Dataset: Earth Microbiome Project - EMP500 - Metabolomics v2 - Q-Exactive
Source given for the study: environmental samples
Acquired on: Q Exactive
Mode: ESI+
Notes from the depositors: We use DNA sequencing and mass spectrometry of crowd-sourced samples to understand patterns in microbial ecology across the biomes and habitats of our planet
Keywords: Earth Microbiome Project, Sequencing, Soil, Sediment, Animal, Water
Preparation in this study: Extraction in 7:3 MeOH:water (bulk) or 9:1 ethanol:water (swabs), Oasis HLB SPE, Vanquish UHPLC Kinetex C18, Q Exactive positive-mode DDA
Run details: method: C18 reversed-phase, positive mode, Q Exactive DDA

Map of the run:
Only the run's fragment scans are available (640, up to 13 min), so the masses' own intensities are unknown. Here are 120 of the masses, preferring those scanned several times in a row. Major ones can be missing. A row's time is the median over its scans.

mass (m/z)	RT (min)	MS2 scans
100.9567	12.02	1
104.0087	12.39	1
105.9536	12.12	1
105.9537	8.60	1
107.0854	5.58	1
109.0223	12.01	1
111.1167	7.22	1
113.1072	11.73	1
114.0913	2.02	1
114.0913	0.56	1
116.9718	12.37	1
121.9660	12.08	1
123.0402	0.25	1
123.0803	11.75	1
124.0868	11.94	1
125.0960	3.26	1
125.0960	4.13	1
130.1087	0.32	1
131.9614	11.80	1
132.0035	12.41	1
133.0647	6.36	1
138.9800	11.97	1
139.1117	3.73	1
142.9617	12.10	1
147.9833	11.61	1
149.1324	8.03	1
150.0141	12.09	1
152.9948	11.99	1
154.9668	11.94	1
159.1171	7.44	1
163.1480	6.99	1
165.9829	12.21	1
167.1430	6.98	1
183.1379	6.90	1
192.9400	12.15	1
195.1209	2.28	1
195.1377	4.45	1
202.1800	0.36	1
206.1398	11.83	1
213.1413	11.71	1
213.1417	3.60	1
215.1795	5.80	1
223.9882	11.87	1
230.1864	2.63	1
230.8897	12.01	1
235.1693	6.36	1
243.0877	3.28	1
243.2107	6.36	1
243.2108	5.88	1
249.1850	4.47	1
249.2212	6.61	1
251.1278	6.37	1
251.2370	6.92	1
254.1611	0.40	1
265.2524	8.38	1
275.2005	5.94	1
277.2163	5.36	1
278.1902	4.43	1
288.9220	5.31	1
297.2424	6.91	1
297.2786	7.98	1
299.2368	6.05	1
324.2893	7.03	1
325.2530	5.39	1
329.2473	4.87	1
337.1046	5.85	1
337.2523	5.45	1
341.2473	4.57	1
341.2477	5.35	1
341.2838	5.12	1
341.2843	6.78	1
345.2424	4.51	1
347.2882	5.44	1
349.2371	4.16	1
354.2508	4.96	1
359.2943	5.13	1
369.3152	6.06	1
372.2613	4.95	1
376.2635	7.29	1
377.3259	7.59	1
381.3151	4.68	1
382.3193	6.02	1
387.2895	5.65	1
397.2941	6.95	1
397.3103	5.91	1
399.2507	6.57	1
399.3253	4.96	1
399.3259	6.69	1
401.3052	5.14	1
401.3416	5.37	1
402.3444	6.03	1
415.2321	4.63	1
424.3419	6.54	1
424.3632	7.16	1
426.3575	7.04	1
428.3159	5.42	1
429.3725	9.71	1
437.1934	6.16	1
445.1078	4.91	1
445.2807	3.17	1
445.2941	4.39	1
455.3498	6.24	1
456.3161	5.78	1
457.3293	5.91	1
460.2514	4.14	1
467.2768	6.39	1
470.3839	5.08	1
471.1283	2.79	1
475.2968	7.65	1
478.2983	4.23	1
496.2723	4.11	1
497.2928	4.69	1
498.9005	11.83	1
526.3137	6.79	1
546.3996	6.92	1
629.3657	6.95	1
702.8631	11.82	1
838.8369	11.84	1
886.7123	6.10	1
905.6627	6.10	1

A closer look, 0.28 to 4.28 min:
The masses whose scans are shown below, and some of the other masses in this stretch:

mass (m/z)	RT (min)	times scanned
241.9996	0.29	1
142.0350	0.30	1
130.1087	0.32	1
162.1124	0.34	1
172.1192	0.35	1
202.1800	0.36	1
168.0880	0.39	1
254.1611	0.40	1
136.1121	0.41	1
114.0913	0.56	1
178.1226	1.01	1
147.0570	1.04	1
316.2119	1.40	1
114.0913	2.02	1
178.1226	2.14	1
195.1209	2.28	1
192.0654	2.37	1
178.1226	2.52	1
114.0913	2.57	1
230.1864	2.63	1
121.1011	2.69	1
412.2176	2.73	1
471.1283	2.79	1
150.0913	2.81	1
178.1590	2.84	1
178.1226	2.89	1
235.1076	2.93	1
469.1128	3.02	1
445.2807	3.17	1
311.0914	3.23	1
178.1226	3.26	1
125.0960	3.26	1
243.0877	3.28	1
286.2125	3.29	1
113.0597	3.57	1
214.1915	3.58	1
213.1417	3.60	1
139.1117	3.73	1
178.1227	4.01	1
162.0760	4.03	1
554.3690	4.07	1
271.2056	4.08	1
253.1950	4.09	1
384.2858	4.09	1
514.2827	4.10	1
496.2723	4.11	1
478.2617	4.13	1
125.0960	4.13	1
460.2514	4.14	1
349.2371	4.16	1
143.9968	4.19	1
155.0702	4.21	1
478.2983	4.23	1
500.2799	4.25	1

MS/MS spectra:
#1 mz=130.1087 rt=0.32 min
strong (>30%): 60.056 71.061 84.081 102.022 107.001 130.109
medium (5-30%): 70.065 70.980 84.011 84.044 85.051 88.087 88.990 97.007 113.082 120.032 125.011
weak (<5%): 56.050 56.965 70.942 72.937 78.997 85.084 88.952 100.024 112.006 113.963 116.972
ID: C4H12N5+; most likely C4H11N5 as [M+H]+. No structure assigned.

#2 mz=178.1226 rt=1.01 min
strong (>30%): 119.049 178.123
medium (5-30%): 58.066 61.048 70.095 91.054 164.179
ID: Composition C11H16NO+; not identified further. Estimated probability 1.00.
Peak formulas, by exact mass:
  58.066: C3H8N+
  91.054: C7H7+
  119.049: C8H7O+
  178.123: precursor
Candidates for C11H16NO [M]+, with the chance of each:
  (3-formylphenyl)methyl-trimethylazanium, C[N+](C)(C)Cc1cccc(C=O)c1, p=34%
  (2-formylphenyl)methyl-trimethylazanium, C[N+](C)(C)Cc1ccccc1C=O, p=27%
  trimethyl(phenacyl)azanium, C[N+](C)(C)CC(=O)c1ccccc1, p=16%
  (4-formylphenyl)methyl-trimethylazanium, C[N+](C)(C)Cc1ccc(C=O)cc1, p=4%
  not listed, p=19%

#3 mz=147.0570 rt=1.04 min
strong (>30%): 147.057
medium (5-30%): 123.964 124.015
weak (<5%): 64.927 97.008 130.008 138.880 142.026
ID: Best ion formula, uncertain: C8H12K+. This ion alone may not settle the call.

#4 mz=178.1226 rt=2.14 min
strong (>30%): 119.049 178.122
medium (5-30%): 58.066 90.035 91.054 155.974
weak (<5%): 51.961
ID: Composition C11H16NO+; not identified further. Estimated probability 1.00.
Peak formulas, by exact mass:
  58.066: C3H8N+
  91.054: C7H7+
  119.049: C8H7O+
  178.122: precursor
Candidates for C11H16NO [M]+, with the chance of each:
  (3-formylphenyl)methyl-trimethylazanium, C[N+](C)(C)Cc1cccc(C=O)c1, p=34%
  (2-formylphenyl)methyl-trimethylazanium, C[N+](C)(C)Cc1ccccc1C=O, p=27%
  trimethyl(phenacyl)azanium, C[N+](C)(C)CC(=O)c1ccccc1, p=16%
  (4-formylphenyl)methyl-trimethylazanium, C[N+](C)(C)Cc1ccc(C=O)cc1, p=4%
  not listed, p=19%

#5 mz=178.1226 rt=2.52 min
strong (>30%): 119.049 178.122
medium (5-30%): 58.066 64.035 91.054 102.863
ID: Composition C11H16NO+; not identified further. Estimated probability 1.00. Likely class: Benzene and substituted derivatives.
Peak formulas, by exact mass:
  58.066: C3H8N+
  91.054: C7H7+
  119.049: C8H7O+
  178.122: precursor
Candidates for C11H16NO [M]+, with the chance of each:
  (3-formylphenyl)methyl-trimethylazanium, C[N+](C)(C)Cc1cccc(C=O)c1, p=34%
  (2-formylphenyl)methyl-trimethylazanium, C[N+](C)(C)Cc1ccccc1C=O, p=27%
  trimethyl(phenacyl)azanium, C[N+](C)(C)CC(=O)c1ccccc1, p=16%
  (4-formylphenyl)methyl-trimethylazanium, C[N+](C)(C)Cc1ccc(C=O)cc1, p=4%
  not listed, p=19%

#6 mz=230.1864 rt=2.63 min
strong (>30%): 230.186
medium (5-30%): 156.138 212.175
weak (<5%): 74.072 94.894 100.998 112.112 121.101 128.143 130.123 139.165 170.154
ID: Best ion formula, uncertain: C11H24N3O2+. Estimated probability 0.66.
Peak formulas, by exact mass:
  112.112: C7H14N+
  121.101: C9H13+
  128.143: C8H18N+
  130.123: C7H16NO+
  156.138: C9H18NO+
  170.154: C10H20NO+
  212.175: C11H22N3O+
  230.186: precursor

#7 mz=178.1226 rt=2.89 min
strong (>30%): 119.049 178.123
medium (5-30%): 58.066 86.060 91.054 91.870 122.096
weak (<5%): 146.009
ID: Composition C11H16NO+; not identified further. Estimated probability 1.00.
Peak formulas, by exact mass:
  58.066: C3H8N+
  86.060: C4H8NO+
  91.054: C7H7+
  119.049: C8H7O+
  122.096: C8H12N+
  178.123: precursor
Candidates for C11H16NO [M]+, with the chance of each:
  (3-formylphenyl)methyl-trimethylazanium, C[N+](C)(C)Cc1cccc(C=O)c1, p=34%
  (2-formylphenyl)methyl-trimethylazanium, C[N+](C)(C)Cc1ccccc1C=O, p=27%
  trimethyl(phenacyl)azanium, C[N+](C)(C)CC(=O)c1ccccc1, p=16%
  (4-formylphenyl)methyl-trimethylazanium, C[N+](C)(C)Cc1ccc(C=O)cc1, p=4%
  not listed, p=19%

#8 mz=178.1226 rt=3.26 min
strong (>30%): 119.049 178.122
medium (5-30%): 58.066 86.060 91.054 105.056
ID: C11H16NO+; most likely C11H15NO as [M+H]+. No structure assigned. Estimated probability 0.96.
Peak formulas, by exact mass:
  58.066: C3H8N+
  86.060: C4H8NO+
  91.054: C7H7+
  119.049: C8H7O+
  178.122: precursor

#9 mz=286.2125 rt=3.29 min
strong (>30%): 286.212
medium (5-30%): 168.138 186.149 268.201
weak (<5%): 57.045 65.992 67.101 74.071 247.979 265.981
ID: Best ion formula, uncertain: C14H28N3O3+. This ion alone may not settle the call. Estimated probability 0.51.
Peak formulas, by exact mass:
  57.045: C2H5N2+
  168.138: C10H18NO+
  186.149: C10H20NO2+
  268.201: C14H26N3O2+
  286.212: precursor

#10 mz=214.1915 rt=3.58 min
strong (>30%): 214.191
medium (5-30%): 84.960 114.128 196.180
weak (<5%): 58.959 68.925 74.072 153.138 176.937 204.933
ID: Best ion formula, uncertain: C11H24N3O+. This ion alone may not settle the call. Estimated probability 0.87.
Peak formulas, by exact mass:
  114.128: C7H16N+
  153.138: C9H17N2+
  196.180: C11H22N3+
  214.191: precursor

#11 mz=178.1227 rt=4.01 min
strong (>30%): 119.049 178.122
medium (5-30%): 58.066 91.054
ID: Composition C11H16NO+; not identified further. Estimated probability 1.00.
Peak formulas, by exact mass:
  58.066: C3H8N+
  91.054: C7H7+
  119.049: C8H7O+
  178.122: precursor
Candidates for C11H16NO [M]+, with the chance of each:
  (3-formylphenyl)methyl-trimethylazanium, C[N+](C)(C)Cc1cccc(C=O)c1, p=34%
  (2-formylphenyl)methyl-trimethylazanium, C[N+](C)(C)Cc1ccccc1C=O, p=27%
  trimethyl(phenacyl)azanium, C[N+](C)(C)CC(=O)c1ccccc1, p=16%
  (4-formylphenyl)methyl-trimethylazanium, C[N+](C)(C)Cc1ccc(C=O)cc1, p=4%
  not listed, p=19%

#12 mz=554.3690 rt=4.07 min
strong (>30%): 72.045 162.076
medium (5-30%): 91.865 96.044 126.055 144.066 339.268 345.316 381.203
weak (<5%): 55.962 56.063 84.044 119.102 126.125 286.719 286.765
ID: C30H52NO8+; most likely C30H51NO8 as [M+H]+. No structure assigned. Estimated probability 0.89. Likely class: Steroids and steroid derivatives.
Peak formulas, by exact mass:
  72.045: C3H6NO+
  84.044: C4H6NO+
  96.044: C5H6NO+
  126.055: C6H8NO2+
  144.066: C6H10NO3+
  162.076: C6H12NO4+
  345.316: C24H41O+

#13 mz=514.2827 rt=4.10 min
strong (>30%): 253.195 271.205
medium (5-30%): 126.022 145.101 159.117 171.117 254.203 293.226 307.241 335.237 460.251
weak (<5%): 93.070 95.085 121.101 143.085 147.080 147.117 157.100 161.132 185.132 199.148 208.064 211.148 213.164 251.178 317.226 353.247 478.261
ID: C26H44NO7S+; most likely C26H43NO7S as [M+H]+. No structure assigned. Estimated probability 0.83. Likely class: Steroids and steroid derivatives.
Peak formulas, by exact mass:
  126.022: C2H8NO3S+
  143.085: C11H11+
  145.101: C11H13+
  147.117: C11H15+
  159.117: C12H15+
  171.117: C13H15+
  185.132: C14H17+
  211.148: C16H19+
  213.164: C16H21+
  253.195: C19H25+
  271.205: C19H27O+
  307.241: C23H31+
  317.226: C24H29+
  335.237: C24H31O+
  460.251: C26H38NO4S+

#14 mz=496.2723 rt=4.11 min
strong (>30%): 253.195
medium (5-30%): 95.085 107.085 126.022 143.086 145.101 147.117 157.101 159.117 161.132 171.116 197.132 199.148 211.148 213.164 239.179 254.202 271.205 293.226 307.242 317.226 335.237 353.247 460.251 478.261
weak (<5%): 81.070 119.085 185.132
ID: Elutes with scan 13, and together they fit one molecule, C26H43NO7S, as [M+H]+ there and [M+H-H2O]+ here. That would make the ion C26H42NO6S+.
Peak formulas, by exact mass:
  81.070: C6H9+
  95.085: C7H11+
  107.085: C8H11+
  119.085: C9H11+
  126.022: C2H8NO3S+
  143.086: C11H11+
  145.101: C11H13+
  147.117: C11H15+
  157.101: C12H13+
  159.117: C12H15+
  161.132: C12H17+
  171.116: C13H15+
  185.132: C14H17+
  197.132: C15H17+
  199.148: C15H19+
  211.148: C16H19+
  213.164: C16H21+
  239.179: C18H23+
  253.195: C19H25+
  254.202: C19H26+•
  271.205: C19H27O+
  293.226: C22H29+
  307.242: C23H31+
  317.226: C24H29+
  335.237: C24H31O+
  353.247: C24H33O2+
  460.251: C26H38NO4S+
  478.261: C26H40NO5S+
Candidates, with the chance of each:
  CC(CC(O)C(=O)NCCS(=O)(=O)O)C1CCC2C3C(O)CC4CC(O)CCC4(C)C3CC(O)C12C as [M+H-2H2O]+, p=11%
  CC(CCC(=O)NCCS(=O)(=O)O)C1CCC2C3=CCC4CC(O)CCC4(C)C3CC(=O)C21C as [M+H]+ (in silico), p=8%
  not listed, p=81%

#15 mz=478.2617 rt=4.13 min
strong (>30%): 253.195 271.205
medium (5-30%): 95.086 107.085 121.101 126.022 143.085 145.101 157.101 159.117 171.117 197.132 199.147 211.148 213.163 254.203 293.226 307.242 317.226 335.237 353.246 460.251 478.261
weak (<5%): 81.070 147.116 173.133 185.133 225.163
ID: Elutes with scan 13, and together they fit one molecule, C26H43NO7S, as [M+H]+ there and [M+H-2H2O]+ here. That would make the ion C26H40NO5S+.
Peak formulas, by exact mass:
  81.070: C6H9+
  95.086: C7H11+
  107.085: C8H11+
  121.101: C9H13+
  126.022: C2H8NO3S+
  143.085: C11H11+
  145.101: C11H13+
  147.116: C11H15+
  157.101: C12H13+
  159.117: C12H15+
  171.117: C13H15+
  173.133: C13H17+
  197.132: C15H17+
  199.147: C15H19+
  211.148: C16H19+
  213.163: C16H21+
  225.163: C17H21+
  253.195: C19H25+
  271.205: C19H27O+
  293.226: C22H29+
  307.242: C23H31+
  317.226: C24H29+
  335.237: C24H31O+
  353.246: C24H33O2+
  460.251: C26H38NO4S+
  478.261: precursor

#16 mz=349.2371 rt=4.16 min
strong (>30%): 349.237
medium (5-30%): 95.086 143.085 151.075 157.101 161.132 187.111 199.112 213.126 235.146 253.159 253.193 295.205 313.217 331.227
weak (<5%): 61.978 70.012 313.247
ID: C21H33O4+; most likely C21H32O4 as [M+H]+. No structure assigned. Estimated probability 0.80.
Peak formulas, by exact mass:
  95.086: C7H11+
  143.085: C11H11+
  151.075: C9H11O2+
  157.101: C12H13+
  161.132: C12H17+
  187.111: C13H15O+
  253.159: C18H21O+
  295.205: C21H27O+
  313.217: C21H29O2+
  331.227: C21H31O3+
  349.237: precursor
Candidates for C21H32O4 [M+H]+, with the chance of each:
  CC(=O)C1(O)CCC2C3CCC4CC(O)CCC4(C)C3C(=O)CC21C, p=17%
  3b,15b,17a-Trihydroxy-pregnenone, CC(=O)C1(O)CC(O)C2C3CC=C4CC(O)CCC4(C)C3CCC21C, p=8%
  CC(=O)C1CCC2C3C(=O)CC4CC(O)CCC4(C)C3C(O)CC12C, p=7%
  CC(=O)C1C(O)CC2C3CCC4CC(O)CCC4(C)C3CC(=O)C21C, p=6%
  not listed, p=62%

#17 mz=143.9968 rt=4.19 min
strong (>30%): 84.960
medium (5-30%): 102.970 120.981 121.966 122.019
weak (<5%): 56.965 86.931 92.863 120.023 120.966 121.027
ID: Likely inorganic or metal-containing ion. Estimated probability 0.80.

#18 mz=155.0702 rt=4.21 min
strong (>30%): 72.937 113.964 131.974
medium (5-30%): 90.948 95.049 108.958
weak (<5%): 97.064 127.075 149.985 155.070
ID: Composition C8H11O3+; not identified further. Some main peaks are unassigned, so the spectrum may be mixed.

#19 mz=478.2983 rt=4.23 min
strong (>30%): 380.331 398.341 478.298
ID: Best ion formula, uncertain: C27H44NO4S+. Estimated probability 0.56.
Peak formulas, by exact mass:
  380.331: C27H42N+
  398.341: C27H44NO+
  478.298: precursor

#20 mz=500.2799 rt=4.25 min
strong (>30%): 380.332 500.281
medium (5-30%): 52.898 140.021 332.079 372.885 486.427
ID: Composition C27H43NNaO4S+; not identified further. This ion alone may not settle the call.

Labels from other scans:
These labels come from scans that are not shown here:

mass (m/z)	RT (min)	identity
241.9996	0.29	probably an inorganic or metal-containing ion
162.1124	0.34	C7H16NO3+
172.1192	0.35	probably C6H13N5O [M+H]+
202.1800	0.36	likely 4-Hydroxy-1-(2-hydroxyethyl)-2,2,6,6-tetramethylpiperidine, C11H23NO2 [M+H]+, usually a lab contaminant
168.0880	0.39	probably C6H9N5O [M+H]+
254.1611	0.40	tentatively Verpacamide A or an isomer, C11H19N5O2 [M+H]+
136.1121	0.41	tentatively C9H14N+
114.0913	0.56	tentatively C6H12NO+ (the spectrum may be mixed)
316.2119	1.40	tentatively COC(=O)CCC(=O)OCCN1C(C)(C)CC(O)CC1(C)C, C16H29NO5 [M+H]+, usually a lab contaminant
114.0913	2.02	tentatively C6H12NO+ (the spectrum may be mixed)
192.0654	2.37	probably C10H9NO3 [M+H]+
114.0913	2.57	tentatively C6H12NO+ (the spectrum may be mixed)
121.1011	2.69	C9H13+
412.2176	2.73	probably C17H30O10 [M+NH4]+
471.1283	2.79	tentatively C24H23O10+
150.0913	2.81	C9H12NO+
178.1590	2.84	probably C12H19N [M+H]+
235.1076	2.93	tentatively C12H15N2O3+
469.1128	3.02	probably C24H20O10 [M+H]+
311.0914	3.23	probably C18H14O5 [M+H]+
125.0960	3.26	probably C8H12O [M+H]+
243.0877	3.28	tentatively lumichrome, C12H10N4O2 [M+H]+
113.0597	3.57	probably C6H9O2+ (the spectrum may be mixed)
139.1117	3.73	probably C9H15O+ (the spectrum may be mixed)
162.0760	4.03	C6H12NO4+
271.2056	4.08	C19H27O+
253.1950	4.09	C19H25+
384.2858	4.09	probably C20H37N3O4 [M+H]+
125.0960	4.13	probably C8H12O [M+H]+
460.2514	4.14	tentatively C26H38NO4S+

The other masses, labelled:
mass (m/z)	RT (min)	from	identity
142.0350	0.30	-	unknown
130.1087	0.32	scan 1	probably C4H11N5 [M+H]+
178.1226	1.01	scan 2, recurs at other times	C11H16NO+ (perhaps background, or a peak's tail)
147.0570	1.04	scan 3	tentatively C8H12K+
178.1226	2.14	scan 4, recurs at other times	C11H16NO+ (perhaps background, or a peak's tail)
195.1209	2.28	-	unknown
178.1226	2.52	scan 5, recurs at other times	C11H16NO+ (perhaps background, or a peak's tail)
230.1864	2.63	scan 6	tentatively C11H24N3O2+
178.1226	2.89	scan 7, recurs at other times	C11H16NO+ (perhaps background, or a peak's tail)
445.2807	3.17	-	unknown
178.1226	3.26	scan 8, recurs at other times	probably C11H15NO [M+H]+ (perhaps background, or a peak's tail)
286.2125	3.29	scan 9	tentatively C14H28N3O3+
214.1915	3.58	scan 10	tentatively C11H24N3O+
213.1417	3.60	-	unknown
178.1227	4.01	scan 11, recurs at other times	C11H16NO+ (perhaps background, or a peak's tail)
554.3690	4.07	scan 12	probably C30H51NO8 [M+H]+
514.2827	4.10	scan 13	probably C26H43NO7S [M+H]+
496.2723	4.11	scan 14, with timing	probably [M+H-H2O]+ of the molecule that gives 514.2827 (C26H43NO7S)
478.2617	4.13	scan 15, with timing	probably [M+H-2H2O]+ of the molecule that gives 514.2827 (C26H43NO7S)
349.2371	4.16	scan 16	probably C21H32O4 [M+H]+
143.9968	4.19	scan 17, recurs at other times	probably an inorganic or metal-containing ion (perhaps background, or a peak's tail)
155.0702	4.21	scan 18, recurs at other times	probably C8H11O3+ (the spectrum may be mixed) (perhaps background, or a peak's tail)
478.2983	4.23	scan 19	tentatively C27H44NO4S+
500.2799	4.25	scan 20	probably C27H43NNaO4S+

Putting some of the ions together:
- At 4.10 min, 3 masses probably come from one molecule, C26H43NO7S: 514.2827 [M+H]+, 496.2723 [M+H-H2O]+ and 478.2617 [M+H-2H2O]+.